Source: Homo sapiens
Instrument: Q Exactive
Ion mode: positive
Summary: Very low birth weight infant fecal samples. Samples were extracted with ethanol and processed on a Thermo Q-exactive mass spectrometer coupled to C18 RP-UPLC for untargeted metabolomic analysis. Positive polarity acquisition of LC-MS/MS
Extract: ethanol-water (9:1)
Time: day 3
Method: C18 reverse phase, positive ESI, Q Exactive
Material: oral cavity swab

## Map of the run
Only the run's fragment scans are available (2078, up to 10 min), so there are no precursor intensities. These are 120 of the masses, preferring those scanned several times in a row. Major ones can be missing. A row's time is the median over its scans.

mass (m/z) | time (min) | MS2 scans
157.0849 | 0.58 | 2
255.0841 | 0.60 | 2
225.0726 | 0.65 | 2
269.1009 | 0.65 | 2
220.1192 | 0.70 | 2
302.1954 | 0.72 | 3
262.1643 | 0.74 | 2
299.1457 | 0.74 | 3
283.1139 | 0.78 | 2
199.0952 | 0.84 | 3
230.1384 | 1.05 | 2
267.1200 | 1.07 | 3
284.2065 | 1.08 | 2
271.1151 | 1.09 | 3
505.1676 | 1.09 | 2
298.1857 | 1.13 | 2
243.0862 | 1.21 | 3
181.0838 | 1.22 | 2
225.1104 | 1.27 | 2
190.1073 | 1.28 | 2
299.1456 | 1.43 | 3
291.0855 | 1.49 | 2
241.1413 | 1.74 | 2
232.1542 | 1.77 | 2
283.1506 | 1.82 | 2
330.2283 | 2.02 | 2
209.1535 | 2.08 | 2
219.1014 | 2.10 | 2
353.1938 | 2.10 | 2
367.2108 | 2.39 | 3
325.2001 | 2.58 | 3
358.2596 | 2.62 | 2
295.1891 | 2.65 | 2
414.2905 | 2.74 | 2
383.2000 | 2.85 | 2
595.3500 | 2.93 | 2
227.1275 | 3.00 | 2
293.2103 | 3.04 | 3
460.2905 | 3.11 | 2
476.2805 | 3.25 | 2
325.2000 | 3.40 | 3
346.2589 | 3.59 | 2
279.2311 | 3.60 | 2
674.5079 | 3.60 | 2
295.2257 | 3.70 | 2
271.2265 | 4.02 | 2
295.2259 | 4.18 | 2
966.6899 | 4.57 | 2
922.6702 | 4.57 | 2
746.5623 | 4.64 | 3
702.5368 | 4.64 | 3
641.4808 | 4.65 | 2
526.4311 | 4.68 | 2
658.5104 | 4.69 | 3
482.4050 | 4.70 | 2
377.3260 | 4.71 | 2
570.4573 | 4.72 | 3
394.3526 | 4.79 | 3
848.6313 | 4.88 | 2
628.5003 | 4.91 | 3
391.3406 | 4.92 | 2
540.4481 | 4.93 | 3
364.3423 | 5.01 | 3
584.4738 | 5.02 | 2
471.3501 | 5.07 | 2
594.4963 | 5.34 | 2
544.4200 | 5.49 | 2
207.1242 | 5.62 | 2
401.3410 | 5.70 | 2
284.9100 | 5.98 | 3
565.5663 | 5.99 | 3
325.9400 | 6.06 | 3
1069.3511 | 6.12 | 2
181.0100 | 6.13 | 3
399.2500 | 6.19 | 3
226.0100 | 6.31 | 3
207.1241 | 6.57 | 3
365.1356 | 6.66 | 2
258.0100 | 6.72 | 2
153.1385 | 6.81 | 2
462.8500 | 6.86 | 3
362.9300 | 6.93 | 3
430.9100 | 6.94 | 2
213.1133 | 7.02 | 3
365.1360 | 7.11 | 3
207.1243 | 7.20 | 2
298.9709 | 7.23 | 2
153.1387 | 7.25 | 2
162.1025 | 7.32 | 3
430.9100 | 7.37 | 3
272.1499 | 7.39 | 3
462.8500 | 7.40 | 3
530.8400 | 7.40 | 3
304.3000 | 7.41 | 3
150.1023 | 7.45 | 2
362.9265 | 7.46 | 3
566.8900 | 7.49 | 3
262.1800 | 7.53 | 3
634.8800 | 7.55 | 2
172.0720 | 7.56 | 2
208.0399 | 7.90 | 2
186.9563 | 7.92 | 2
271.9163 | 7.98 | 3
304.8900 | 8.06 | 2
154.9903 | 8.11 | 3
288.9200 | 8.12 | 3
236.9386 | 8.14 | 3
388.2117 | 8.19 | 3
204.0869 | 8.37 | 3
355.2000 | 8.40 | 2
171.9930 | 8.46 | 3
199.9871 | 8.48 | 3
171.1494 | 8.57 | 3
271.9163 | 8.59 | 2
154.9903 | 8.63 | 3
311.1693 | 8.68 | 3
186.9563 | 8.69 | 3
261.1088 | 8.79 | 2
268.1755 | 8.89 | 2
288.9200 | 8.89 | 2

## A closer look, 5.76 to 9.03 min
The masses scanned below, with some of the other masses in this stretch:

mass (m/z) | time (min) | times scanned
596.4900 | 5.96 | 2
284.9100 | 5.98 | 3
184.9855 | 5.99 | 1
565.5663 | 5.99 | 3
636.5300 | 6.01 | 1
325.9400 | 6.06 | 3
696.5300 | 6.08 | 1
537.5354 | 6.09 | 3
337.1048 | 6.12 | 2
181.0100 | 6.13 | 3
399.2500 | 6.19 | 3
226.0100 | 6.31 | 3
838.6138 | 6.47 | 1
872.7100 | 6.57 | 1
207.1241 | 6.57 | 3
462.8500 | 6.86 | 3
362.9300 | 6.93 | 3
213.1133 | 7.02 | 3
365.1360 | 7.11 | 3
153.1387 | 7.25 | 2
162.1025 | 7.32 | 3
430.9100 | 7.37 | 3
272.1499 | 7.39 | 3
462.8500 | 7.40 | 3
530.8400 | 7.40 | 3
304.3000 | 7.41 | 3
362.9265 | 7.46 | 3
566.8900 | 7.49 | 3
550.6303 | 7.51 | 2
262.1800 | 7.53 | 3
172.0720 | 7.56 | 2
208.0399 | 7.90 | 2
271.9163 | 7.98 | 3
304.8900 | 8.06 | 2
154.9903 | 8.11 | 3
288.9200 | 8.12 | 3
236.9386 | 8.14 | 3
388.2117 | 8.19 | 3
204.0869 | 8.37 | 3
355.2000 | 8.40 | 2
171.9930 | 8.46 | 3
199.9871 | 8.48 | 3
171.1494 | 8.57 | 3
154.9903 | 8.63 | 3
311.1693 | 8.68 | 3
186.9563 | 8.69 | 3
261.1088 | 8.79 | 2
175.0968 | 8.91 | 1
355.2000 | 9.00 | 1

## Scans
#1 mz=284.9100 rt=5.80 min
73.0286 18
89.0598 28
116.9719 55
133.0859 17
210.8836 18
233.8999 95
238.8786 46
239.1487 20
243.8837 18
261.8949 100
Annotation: Reads as inorganic or metal-containing ion.

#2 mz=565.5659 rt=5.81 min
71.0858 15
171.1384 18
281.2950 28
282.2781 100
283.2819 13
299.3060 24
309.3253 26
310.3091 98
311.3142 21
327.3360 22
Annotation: Fragment formulas: 327.3360 C20H43N2O+, 310.3091 C20H40NO+, 309.3253 C20H41N2+, 299.3060 C18H39N2O+, 282.2781 C18H36NO+, 281.2950 C18H37N2+. [M+H]+ of C36H72N2O2; probably N-[2-(hexadecanoylamino)ethyl]octadecanamide, CCCCCCCCCCCCCCCCCC(=O)NCCNC(=O)CCCCCCCCCCCCCCC or a near isomer.

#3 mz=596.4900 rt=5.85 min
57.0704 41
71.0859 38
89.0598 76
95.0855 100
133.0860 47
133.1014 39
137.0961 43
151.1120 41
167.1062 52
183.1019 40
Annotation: C35H66NO6+; most likely C35H62O6 as [M+NH4]+. No structure assigned. A better scan would help confirm this.

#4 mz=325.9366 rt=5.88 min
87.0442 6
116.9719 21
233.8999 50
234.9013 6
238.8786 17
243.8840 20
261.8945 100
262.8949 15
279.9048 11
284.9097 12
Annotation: Reads as inorganic or metal-containing ion.

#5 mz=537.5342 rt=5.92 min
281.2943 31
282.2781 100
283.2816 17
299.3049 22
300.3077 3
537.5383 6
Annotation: Assigned product ions: 299.3049 C18H39N2O+, 282.2781 C18H36NO+, 281.2943 C18H37N2+. Tentatively N-[2-(hexadecanoylamino)ethyl]hexadecanamide, CCCCCCCCCCCCCCCC(=O)NCCNC(=O)CCCCCCCCCCCCCCC or a related isomer (C34H68N2O2, [M+H]+). Class: Fatty Acyls.

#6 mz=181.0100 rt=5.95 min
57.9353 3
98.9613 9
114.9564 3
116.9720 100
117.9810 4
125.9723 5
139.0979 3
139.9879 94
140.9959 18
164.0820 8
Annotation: Reads as inorganic or metal-containing ion. A better scan would help confirm this.

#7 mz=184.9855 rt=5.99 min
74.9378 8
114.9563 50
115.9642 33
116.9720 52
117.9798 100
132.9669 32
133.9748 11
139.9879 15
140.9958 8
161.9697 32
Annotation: Reads as inorganic or metal-containing ion.

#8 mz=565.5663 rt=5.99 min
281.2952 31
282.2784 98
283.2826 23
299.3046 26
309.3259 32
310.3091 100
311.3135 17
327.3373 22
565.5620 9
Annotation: Peaks explained: 310.3091 C20H40NO+, 309.3259 C20H41N2+, 282.2784 C18H36NO+. [M+H]+ of C36H72N2O2; probably N-[2-(hexadecanoylamino)ethyl]octadecanamide, CCCCCCCCCCCCCCCCCC(=O)NCCNC(=O)CCCCCCCCCCCCCCC or a near isomer.

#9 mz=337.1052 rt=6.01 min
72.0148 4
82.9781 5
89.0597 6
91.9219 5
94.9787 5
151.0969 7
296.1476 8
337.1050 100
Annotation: Best ion formula, uncertain: C18H18NaO5+. A better scan would help confirm this.

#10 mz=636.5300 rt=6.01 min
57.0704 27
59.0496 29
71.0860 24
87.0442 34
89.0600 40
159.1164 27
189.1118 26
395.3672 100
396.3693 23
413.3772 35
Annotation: Low-mass fragments fit 159.1164 C12H15+, 89.0600 C4H9O2+, 87.0442 C4H7O2+, 59.0496 C3H7O+, 57.0704 C4H9+. Possible markers: 89.0600 (polyethylene glycol unit). No formula scored well. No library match.

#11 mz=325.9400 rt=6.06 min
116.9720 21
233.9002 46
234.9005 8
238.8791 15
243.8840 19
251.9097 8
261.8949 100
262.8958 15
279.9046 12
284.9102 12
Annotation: Reads as inorganic or metal-containing ion.

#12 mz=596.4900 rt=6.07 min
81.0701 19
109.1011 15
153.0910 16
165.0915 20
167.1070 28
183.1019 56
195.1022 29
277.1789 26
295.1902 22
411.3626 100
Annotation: C35H66NO6+; most likely C35H62O6 as [M+NH4]+. No structure assigned.

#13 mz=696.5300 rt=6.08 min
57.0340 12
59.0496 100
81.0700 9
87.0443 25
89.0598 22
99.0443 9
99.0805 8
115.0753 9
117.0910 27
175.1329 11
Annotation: Low-mass fragments fit 99.0443 C5H7O2+, 89.0598 C4H9O2+, 87.0443 C4H7O2+, 59.0496 C3H7O+, 57.0340 C3H5O+. Possible markers: 89.0598 (polyethylene glycol unit). No formula scored well. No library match.

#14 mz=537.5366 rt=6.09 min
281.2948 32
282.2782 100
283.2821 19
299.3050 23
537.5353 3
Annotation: Fragments: 299.3050 C18H39N2O+, 282.2782 C18H36NO+, 281.2948 C18H37N2+. Tentatively N-[2-(hexadecanoylamino)ethyl]hexadecanamide, CCCCCCCCCCCCCCCC(=O)NCCNC(=O)CCCCCCCCCCCCCCC or a related isomer (C34H68N2O2, [M+H]+).

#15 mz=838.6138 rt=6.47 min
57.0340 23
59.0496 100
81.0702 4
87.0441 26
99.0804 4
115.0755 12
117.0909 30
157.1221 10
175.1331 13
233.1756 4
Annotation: Low-mass fragments fit 87.0441 C4H7O2+, 59.0496 C3H7O+, 57.0340 C3H5O+. No formula scored well. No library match.

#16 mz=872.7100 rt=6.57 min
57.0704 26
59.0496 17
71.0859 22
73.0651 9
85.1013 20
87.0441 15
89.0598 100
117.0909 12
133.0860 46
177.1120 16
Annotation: Assigned product ions: 117.0909 C6H13O2+, 87.0441 C4H7O2+, 85.1013 C6H13+, 71.0859 C5H11+, 59.0496 C3H7O+, 57.0704 C4H9+. C46H98NO13+; most likely C46H94O13 as [M+NH4]+. No structure assigned.
Structure candidates for C46H94O13 [M+NH4]+, most likely first: CCCCCCCCCCCCCCCCCCCCCCOCCOCCOCCOCCOCCOCCOCCOCCOCCOCCOCCOCCO (in silico): 0.06; CCCCCCCCCCCCCCCCOCC(C)OCC(C)OCC(C)OCC(C)OCC(C)OCC(C)OCCOCCOCCOCCOCCOCCO (in silico): 0.06; something else: 0.88

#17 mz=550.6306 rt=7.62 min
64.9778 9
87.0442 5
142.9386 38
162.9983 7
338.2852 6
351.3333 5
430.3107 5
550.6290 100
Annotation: Reads as inorganic or metal-containing ion.

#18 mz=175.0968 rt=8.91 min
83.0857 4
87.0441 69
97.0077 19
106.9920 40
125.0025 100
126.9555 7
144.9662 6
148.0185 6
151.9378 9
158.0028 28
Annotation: C8H15O4+; most likely C8H14O4 as [M+H]+. No structure assigned. Much of the strong signal is not assigned to this ion.

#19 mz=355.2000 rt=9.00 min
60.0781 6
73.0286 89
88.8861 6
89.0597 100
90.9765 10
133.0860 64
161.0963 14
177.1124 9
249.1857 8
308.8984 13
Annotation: Low-mass fragments fit 89.0597 C4H9O2+, 73.0286 C3H5O2+. Possible markers: 89.0597 (polyethylene glycol unit). Formula candidates: C17H33NaO4P+, score 0.09. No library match.

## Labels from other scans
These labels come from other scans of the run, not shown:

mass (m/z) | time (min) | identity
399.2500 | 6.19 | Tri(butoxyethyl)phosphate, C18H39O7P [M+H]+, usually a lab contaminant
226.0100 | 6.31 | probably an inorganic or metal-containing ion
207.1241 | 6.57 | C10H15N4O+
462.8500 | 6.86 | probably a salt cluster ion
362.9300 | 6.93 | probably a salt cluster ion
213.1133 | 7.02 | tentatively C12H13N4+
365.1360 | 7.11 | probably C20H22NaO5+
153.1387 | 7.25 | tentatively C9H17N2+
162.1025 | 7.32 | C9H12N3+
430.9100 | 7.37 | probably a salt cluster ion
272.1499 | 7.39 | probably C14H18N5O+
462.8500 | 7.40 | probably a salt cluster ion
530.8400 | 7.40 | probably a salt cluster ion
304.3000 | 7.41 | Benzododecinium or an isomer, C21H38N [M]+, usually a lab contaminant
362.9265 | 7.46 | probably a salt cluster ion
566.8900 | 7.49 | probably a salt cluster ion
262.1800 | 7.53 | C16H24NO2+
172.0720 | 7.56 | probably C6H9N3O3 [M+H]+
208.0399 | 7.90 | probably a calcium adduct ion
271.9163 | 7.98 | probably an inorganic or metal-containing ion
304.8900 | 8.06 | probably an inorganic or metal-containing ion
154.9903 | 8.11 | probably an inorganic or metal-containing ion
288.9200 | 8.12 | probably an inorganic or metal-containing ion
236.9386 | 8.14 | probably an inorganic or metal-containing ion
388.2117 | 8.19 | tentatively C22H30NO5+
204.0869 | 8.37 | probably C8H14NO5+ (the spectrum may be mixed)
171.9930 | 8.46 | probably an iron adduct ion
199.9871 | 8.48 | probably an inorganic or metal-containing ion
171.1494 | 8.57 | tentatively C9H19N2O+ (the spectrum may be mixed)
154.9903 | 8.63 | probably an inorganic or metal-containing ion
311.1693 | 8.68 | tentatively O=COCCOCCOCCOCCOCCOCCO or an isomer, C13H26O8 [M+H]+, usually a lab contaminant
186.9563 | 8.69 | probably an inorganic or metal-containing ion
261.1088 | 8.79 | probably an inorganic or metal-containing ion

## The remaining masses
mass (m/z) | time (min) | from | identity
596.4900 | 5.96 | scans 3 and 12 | probably C35H62O6 [M+NH4]+
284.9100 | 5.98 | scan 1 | probably an inorganic or metal-containing ion
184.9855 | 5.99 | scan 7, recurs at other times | probably an inorganic or metal-containing ion (perhaps background, or a peak's tail)
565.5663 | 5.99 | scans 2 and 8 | likely N-[2-(hexadecanoylamino)ethyl]octadecanamide or an isomer, C36H72N2O2 [M+H]+, usually a lab contaminant
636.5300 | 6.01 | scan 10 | not assigned
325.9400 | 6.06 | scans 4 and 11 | probably an inorganic or metal-containing ion
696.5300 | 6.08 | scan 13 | not assigned
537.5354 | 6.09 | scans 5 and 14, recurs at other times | tentatively N-[2-(hexadecanoylamino)ethyl]hexadecanamide or an isomer, C34H68N2O2 [M+H]+, usually a lab contaminant (perhaps background, or a peak's tail)
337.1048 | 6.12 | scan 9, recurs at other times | tentatively C18H18NaO5+ (perhaps background, or a peak's tail)
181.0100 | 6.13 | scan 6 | probably an inorganic or metal-containing ion
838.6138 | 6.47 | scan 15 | not assigned
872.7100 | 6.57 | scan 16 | probably C46H94O13 [M+NH4]+, in a PEG-type series, so probably a contaminant
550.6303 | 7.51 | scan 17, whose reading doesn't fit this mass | not assigned
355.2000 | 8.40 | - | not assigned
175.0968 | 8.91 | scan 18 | probably C8H14O4 [M+H]+ (the spectrum may be mixed)
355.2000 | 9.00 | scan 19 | not assigned